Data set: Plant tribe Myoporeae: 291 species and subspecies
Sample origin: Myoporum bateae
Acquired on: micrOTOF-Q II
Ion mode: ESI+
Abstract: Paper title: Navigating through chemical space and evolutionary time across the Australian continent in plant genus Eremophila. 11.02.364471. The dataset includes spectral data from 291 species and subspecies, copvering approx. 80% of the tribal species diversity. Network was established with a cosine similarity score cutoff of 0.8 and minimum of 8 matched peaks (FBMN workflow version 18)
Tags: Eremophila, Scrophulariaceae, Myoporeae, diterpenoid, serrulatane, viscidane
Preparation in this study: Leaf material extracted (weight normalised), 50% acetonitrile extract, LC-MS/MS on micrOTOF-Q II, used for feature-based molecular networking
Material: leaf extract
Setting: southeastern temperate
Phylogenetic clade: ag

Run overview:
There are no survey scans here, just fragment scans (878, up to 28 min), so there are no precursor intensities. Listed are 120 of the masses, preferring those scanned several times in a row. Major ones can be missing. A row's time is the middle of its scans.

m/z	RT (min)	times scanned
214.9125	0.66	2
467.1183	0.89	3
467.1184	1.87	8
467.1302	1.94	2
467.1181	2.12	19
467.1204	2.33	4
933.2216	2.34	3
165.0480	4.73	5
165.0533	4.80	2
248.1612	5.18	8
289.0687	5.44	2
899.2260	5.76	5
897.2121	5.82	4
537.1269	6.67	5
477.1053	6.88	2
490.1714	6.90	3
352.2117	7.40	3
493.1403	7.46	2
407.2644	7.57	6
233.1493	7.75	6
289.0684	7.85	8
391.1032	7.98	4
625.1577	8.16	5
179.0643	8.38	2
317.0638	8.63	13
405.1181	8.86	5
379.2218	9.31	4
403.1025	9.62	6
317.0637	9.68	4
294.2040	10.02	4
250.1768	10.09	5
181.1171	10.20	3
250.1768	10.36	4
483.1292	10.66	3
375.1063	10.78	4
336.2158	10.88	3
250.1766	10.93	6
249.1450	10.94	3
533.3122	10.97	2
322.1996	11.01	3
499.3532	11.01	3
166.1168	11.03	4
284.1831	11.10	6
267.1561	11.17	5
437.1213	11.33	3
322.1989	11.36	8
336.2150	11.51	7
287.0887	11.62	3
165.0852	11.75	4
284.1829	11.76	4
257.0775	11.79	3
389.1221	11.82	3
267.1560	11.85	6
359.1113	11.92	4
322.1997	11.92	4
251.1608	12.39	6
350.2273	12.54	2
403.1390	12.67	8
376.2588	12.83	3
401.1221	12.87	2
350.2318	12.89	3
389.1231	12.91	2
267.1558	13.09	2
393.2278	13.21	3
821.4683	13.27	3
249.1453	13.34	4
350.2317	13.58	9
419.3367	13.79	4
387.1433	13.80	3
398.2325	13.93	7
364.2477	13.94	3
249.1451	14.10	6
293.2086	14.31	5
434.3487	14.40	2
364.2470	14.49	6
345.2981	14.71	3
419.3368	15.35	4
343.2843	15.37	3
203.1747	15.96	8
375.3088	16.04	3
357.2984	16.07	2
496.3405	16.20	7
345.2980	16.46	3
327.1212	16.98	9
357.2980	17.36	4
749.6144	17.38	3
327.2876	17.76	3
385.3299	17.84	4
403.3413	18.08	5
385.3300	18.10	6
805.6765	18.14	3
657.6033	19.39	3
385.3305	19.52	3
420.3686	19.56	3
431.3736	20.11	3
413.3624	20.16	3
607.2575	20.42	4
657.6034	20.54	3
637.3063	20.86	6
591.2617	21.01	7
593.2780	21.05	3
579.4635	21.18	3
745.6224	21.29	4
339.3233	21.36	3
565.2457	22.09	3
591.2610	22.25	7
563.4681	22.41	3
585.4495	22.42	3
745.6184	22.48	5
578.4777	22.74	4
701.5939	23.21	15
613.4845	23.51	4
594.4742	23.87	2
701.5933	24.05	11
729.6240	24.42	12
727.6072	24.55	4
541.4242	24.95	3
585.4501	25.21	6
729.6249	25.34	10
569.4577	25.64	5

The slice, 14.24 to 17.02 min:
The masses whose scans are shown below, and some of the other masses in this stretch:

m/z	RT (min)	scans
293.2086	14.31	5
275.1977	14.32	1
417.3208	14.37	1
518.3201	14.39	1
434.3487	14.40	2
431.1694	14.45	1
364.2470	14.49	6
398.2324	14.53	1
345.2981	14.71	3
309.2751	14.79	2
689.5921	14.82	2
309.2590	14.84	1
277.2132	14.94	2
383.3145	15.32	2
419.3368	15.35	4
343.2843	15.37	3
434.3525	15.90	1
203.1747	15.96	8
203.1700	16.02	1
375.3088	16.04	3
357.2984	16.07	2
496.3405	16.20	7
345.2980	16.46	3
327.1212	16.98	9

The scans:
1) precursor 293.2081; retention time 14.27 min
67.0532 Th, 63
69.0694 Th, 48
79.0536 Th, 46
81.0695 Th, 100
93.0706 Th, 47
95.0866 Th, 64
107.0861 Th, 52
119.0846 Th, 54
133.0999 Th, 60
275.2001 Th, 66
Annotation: The ion is C18H29O3+. This scan alone may not settle the call.
Fragment ions: 67.0532: C5H7+; 69.0694: C5H9+; 79.0536: C6H7+; 81.0695: C6H9+; 93.0706: C7H9+; 95.0866: C7H11+; 107.0861: C8H11+; 119.0846: C9H11+; 133.0999: C10H13+; 275.2001: C18H27O2+ (loss of H2O)

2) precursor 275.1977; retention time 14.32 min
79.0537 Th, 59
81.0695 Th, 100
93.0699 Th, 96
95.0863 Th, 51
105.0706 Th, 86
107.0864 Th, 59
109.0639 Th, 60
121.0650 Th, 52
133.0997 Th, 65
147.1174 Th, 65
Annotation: The ion is C18H27O2+.
Fragment ions: 79.0537: C6H7+; 81.0695: C6H9+; 93.0699: C7H9+; 95.0863: C7H11+; 105.0706: C8H9+; 107.0864: C8H11+; 109.0639: C7H9O+; 121.0650: C8H9O+; 133.0997: C10H13+; 147.1174: C11H15+

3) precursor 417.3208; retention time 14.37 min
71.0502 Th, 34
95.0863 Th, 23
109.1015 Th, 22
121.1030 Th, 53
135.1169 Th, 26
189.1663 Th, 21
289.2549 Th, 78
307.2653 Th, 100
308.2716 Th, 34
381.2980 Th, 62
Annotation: Ion C23H45O6+, likely [M+H]+ of C23H44O6; structure open.
Fragment ions: 71.0502: C4H7O+; 95.0863: C7H11+; 109.1015: C8H13+; 121.1030: C9H13+; 135.1169: C10H15+; 189.1663: C14H21+; 289.2549: C20H33O+; 307.2653: C20H35O2+; 381.2980: C23H41O4+ (loss of 2 H2O)

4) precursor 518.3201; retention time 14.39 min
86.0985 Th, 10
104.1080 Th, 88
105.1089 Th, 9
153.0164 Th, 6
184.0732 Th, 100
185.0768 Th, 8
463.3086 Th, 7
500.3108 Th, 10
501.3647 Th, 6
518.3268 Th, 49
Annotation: lysophosphatidylcholine; LPC 18:3; C26H48NO7P; [M+H]+. Double-bond position and branching are not determined.
Fragment ions: 86.0985: C5H12N+; 104.1080: C5H14NO+; 184.0732: C5H15NO4P+; 500.3108: C26H47NO6P+ (loss of H2O); 518.3268: C26H49NO7P+ precursor

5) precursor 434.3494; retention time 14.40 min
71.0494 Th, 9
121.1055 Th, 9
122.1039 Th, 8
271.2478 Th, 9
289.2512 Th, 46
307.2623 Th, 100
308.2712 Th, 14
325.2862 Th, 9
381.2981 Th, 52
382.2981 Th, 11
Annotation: Elutes with scan 3, and together they fit one molecule, C23H44O6, as [M+H]+ there and [M+NH4]+ here. Without that clue: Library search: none. Ranked ion formulas (unconfirmed): C23H48NO6+, score 0.10.

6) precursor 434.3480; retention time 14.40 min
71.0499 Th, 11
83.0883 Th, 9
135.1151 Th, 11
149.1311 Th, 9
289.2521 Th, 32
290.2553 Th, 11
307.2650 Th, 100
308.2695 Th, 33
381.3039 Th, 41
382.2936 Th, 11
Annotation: Appears at about the same time as scan 3, and together they fit one molecule, C23H44O6, as [M+H]+ there and [M+NH4]+ here. That would make the ion C23H48NO6+.
Fragment ions: 71.0499: C4H7O+; 149.1311: C11H17+; 289.2521: C20H33O+; 307.2650: C20H35O2+; 381.3039: C23H41O4+ (loss of 2 H2O + NH3); 382.2936: C22H40NO4+

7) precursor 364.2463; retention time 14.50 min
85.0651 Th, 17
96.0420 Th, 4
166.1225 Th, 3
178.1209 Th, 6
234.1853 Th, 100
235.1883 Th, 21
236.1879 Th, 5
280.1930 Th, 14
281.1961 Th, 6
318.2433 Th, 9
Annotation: Best ion formula, uncertain: C21H34NO4+.
Fragment ions: 85.0651: C5H9O+; 234.1853: C15H24NO+; 280.1930: C16H26NO3+ (loss of C5H8O); 318.2433: C20H32NO2+ (loss of CH2O2)

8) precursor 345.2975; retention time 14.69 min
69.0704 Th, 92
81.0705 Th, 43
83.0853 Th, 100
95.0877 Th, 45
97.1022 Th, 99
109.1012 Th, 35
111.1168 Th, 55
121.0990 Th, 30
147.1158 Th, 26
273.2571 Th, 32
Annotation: Ion C20H41O4+, likely [M+H]+ of C20H40O4; structure open. Class: Fatty Acyls.
Fragment ions: 69.0704: C5H9+; 81.0705: C6H9+; 83.0853: C6H11+; 97.1022: C7H13+; 109.1012: C8H13+; 111.1168: C8H15+; 147.1158: C11H15+; 273.2571: C20H33+

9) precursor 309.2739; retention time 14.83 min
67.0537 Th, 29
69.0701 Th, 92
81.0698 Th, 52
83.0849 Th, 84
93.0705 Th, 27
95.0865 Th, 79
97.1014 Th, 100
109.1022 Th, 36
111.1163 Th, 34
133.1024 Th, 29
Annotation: The ion is C20H37O2+. Class: Fatty Acyls.
Fragment ions: 67.0537: C5H7+; 69.0701: C5H9+; 81.0698: C6H9+; 83.0849: C6H11+; 93.0705: C7H9+; 95.0865: C7H11+; 97.1014: C7H13+; 109.1022: C8H13+; 111.1163: C8H15+; 133.1024: C10H13+

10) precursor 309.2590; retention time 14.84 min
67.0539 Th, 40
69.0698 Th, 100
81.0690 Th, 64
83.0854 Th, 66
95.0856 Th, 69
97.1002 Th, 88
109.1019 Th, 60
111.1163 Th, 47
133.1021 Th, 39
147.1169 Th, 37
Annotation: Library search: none. Ranked ion formulas (unconfirmed): C23H33+, score 0.36. Fragments with one fitting formula: 111.1163 C8H15+, 109.1019 C8H13+, 97.1002 C7H13+, 83.0854 C6H11+, 69.0698 C5H9+.

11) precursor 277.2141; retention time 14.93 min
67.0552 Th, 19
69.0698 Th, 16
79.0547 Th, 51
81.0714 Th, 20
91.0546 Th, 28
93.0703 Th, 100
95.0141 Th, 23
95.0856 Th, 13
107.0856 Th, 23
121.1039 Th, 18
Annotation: The ion is C18H29O2+.
Fragment ions: 67.0552: C5H7+; 69.0698: C5H9+; 79.0547: C6H7+; 81.0714: C6H9+; 91.0546: C7H7+; 93.0703: C7H9+; 95.0141: C5H3O2+; 95.0856: C7H11+; 107.0856: C8H11+

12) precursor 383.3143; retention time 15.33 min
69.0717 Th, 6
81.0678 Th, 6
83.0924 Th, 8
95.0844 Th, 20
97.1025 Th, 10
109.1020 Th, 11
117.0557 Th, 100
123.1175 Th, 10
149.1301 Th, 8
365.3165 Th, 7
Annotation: Best ion formula, uncertain: C23H43O4+.
Fragment ions: 69.0717: C5H9+; 95.0844: C7H11+; 97.1025: C7H13+; 109.1020: C8H13+; 117.0557: C5H9O3+; 123.1175: C9H15+

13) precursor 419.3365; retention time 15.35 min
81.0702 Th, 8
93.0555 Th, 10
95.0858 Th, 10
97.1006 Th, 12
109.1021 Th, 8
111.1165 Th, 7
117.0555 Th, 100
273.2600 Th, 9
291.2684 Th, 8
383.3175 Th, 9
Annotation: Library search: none. Ranked ion formulas (unconfirmed): C23H47O6+, score 0.61. The first would be C23H46O6 as [M+H]+. Under C23H47O6+: peaks explained: 383.3175 C23H43O4+, 291.2684 C20H35O+, 273.2600 C20H33+, 117.0555 C5H9O3+, 111.1165 C8H15+, 109.1021 C8H13+, 97.1006 C7H13+, 95.0858 C7H11+, 93.0555 C3H9O3+, 81.0702 C6H9+.

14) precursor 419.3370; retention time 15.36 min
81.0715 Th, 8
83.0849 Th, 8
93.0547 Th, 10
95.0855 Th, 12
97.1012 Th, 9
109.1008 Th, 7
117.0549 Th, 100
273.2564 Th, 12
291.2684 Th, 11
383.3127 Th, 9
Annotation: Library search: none. Ranked ion formulas (unconfirmed): C23H47O6+, score 0.44. Fragments with one fitting formula: 97.1012 C7H13+, 83.0849 C6H11+, 81.0715 C6H9+.

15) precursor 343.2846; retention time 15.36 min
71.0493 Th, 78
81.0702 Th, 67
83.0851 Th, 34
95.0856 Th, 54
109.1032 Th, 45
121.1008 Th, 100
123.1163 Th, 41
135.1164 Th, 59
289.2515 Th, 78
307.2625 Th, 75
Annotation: Best ion formula, uncertain: C20H39O4+.
Fragment ions: 71.0493: C4H7O+; 81.0702: C6H9+; 83.0851: C6H11+; 95.0856: C7H11+; 109.1032: C8H13+; 121.1008: C9H13+; 123.1163: C9H15+; 135.1164: C10H15+; 289.2515: C20H33O+ (loss of 3 H2O); 307.2625: C20H35O2+ (loss of 2 H2O)

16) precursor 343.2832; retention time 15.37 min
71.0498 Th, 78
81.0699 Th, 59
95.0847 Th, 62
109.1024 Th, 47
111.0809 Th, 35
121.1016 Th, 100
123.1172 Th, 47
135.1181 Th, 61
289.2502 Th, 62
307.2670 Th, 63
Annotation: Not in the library, but it fragments like 11-deoxy Prostaglandin F1-beta (CCCCCC(O)C=CC1CCC(O)C1CCCCCCC(=O)O) offset by +2.0157 = +H2. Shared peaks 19, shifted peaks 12. So [M+H]+ of C20H38O4. The formula is firmer than the structure.
Fragment ions: 81.0699: C6H9+; 95.0847: C7H11+; 109.1024: C8H13+; 121.1016: C9H13+; 123.1172: C9H15+; 135.1181: C10H15+; 289.2502: C20H33O+ (loss of 3 H2O); 307.2670: C20H35O2+ (loss of 2 H2O)

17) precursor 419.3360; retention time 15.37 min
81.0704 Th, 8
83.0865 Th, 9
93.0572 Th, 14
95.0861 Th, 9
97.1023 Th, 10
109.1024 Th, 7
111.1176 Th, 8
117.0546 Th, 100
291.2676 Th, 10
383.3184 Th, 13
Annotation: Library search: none. Ranked ion formulas (unconfirmed): C23H47O6+, score 0.49; C24H43N4O2+, score 0.17. Losses from the precursor: 2 H2O to 383.3184. Fragments with one fitting formula: 117.0546 C5H9O3+, 111.1176 C8H15+, 109.1024 C8H13+, 97.1023 C7H13+, 83.0865 C6H11+.

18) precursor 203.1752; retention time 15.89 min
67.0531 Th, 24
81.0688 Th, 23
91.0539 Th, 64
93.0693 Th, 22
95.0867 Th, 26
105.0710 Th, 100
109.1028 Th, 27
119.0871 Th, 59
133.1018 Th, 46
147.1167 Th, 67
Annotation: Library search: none. No confident formula.

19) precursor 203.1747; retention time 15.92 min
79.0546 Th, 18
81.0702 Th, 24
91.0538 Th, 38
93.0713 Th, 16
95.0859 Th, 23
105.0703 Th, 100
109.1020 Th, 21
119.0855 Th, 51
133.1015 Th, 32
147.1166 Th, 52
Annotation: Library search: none. No confident formula.

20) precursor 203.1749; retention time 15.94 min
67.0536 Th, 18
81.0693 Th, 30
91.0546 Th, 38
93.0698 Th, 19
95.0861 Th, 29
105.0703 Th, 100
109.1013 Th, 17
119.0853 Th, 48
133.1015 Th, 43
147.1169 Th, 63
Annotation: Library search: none. No confident formula.

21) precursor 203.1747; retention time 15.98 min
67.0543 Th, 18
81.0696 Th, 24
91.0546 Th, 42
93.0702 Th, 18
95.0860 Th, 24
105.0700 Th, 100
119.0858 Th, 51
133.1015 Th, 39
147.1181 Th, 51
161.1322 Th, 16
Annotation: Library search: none. No confident formula.

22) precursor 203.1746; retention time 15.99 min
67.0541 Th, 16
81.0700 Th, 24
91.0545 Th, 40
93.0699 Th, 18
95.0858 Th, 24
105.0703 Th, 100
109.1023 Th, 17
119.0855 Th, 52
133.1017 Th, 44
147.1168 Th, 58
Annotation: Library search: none. No confident formula.

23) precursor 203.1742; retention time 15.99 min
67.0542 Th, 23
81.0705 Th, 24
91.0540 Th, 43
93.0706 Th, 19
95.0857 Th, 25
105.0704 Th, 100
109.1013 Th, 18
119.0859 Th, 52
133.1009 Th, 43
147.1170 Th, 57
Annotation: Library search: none. No confident formula.

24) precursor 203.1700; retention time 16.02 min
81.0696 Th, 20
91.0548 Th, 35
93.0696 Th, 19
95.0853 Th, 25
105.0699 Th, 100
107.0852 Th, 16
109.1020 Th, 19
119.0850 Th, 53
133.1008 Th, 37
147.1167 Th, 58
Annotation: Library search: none. No confident formula.

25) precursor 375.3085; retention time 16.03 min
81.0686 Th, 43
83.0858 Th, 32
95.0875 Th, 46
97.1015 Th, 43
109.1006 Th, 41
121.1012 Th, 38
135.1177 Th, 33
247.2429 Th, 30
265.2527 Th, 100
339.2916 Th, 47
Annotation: Probably MG 18:0;O, C21H42O5, as [M+H]+.
Fragment ions: 81.0686: C6H9+; 83.0858: C6H11+; 95.0875: C7H11+; 97.1015: C7H13+; 109.1006: C8H13+; 121.1012: C9H13+; 135.1177: C10H15+; 247.2429: C18H31+; 265.2527: C18H33O+; 339.2916: C21H39O3+ (loss of 2 H2O)

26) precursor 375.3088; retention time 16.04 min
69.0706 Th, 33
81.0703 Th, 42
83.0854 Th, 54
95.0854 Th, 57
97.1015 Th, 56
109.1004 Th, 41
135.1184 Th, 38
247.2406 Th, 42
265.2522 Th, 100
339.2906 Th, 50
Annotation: Probably MG 18:0;O, C21H42O5, as [M+H]+.
Fragment ions: 69.0706: C5H9+; 81.0703: C6H9+; 83.0854: C6H11+; 95.0854: C7H11+; 97.1015: C7H13+; 109.1004: C8H13+; 135.1184: C10H15+; 247.2406: C18H31+; 265.2522: C18H33O+; 339.2906: C21H39O3+ (loss of 2 H2O)

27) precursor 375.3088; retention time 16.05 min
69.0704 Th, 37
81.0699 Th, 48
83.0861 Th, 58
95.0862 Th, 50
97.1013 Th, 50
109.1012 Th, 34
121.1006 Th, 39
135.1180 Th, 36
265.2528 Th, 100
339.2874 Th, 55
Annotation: Probably MG 18:0;O, C21H42O5, as [M+H]+.
Fragment ions: 69.0704: C5H9+; 81.0699: C6H9+; 83.0861: C6H11+; 95.0862: C7H11+; 97.1013: C7H13+; 109.1012: C8H13+; 121.1006: C9H13+; 135.1180: C10H15+; 265.2528: C18H33O+; 339.2874: C21H39O3+ (loss of 2 H2O)

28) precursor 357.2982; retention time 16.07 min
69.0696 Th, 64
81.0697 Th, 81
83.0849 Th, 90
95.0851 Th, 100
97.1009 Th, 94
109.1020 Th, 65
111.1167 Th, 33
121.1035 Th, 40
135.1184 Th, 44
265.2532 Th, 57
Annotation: Elutes with scan 25, and the two masses fit one molecule, C21H42O5, as [M+H]+ there and [M+H-H2O]+ here. That would make the ion C21H41O4+.
Structure candidates for C21H40O4 [M+H]+, most likely first: 46% Japanic acid, O=C(O)CCCCCCCCCCCCCCCCCCCC(=O)O; 54% something else
Fragment ions: 69.0696: C5H9+; 81.0697: C6H9+; 83.0849: C6H11+; 95.0851: C7H11+; 97.1009: C7H13+; 109.1020: C8H13+; 111.1167: C8H15+; 135.1184: C10H15+; 265.2532: C18H33O+ (loss of C3H8O3)

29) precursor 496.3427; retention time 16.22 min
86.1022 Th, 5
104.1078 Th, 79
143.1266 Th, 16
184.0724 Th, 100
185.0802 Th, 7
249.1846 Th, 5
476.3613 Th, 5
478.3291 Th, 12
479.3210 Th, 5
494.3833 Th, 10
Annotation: The ion is C24H51NO7P+.
Fragment ions: 104.1078: C5H14NO+; 184.0724: C5H15NO4P+; 185.0802: C9H13O4+; 249.1846: C16H25O2+; 478.3291: C24H49NO6P+ (loss of H2O)

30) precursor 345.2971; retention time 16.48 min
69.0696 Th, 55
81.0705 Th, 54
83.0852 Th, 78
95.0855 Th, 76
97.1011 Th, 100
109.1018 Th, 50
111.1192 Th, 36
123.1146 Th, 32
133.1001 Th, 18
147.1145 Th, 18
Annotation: Ion C20H41O4+, likely [M+H]+ of C20H40O4; structure open. Class: Fatty Acyls.
Fragment ions: 69.0696: C5H9+; 81.0705: C6H9+; 83.0852: C6H11+; 95.0855: C7H11+; 97.1011: C7H13+; 109.1018: C8H13+; 133.1001: C10H13+

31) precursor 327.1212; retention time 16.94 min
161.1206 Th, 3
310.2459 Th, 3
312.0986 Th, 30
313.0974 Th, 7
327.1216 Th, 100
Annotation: Ion C19H19O5+, likely [M+H]+ of C19H18O5; structure open. This scan alone may not settle the call.

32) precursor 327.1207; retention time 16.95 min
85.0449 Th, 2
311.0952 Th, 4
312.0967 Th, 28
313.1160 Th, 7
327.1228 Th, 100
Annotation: Ion C19H19O5+, likely [M+H]+ of C19H18O5; structure open. This scan alone may not settle the call.
Fragment ions: 311.0952: C18H15O5+ (loss of CH4); 327.1228: C19H19O5+ precursor

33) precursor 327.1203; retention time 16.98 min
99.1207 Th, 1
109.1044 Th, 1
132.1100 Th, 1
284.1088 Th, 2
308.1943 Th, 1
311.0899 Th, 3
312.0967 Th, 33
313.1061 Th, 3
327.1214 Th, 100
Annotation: Ion C19H19O5+, likely [M+H]+ of C19H18O5; structure open.
Fragment ions: 311.0899: C18H15O5+ (loss of CH4); 313.1061: C18H17O5+ (loss of CH2); 327.1214: C19H19O5+ precursor

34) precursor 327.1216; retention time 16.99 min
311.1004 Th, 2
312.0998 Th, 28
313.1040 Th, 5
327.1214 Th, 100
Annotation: Ion C19H19O5+, likely [M+H]+ of C19H18O5; structure open. This scan alone may not settle the call.

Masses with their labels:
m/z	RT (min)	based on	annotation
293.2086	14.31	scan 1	probably C18H29O3+
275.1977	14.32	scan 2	C18H27O2+
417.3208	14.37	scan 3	probably C23H44O6 [M+H]+
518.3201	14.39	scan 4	LPC 18:3, C26H48NO7P [M+H]+
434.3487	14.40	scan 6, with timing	probably [M+NH4]+ of the molecule that gives 417.3208 (C23H44O6)
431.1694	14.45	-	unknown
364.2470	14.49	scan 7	tentatively C21H34NO4+
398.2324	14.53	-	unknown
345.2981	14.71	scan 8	probably C20H40O4 [M+H]+
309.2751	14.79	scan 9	C20H37O2+
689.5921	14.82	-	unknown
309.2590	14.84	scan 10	unknown
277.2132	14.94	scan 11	C18H29O2+
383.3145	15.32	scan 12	tentatively C23H43O4+
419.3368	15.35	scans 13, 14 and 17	unknown
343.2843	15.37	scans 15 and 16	probably C20H38O4 [M+H]+
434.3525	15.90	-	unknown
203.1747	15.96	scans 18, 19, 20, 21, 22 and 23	unknown
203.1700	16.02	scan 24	unknown
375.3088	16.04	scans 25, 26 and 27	likely MG 18:0;O, C21H42O5 [M+H]+
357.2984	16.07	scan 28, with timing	probably [M+H-H2O]+ of the molecule that gives 375.3088 (likely MG 18:0;O)
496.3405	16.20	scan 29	C24H51NO7P+
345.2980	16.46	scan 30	probably C20H40O4 [M+H]+
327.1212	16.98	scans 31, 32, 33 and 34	probably C19H18O5 [M+H]+

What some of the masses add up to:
- At 14.37 min, 2 masses probably come from one molecule, C23H44O6: 417.3208 [M+H]+ and 434.3487 [M+NH4]+.
- At 16.04 min, 2 masses probably come from one molecule, likely MG 18:0;O (C21H42O5): 375.3088 [M+H]+ and 357.2984 [M+H-H2O]+.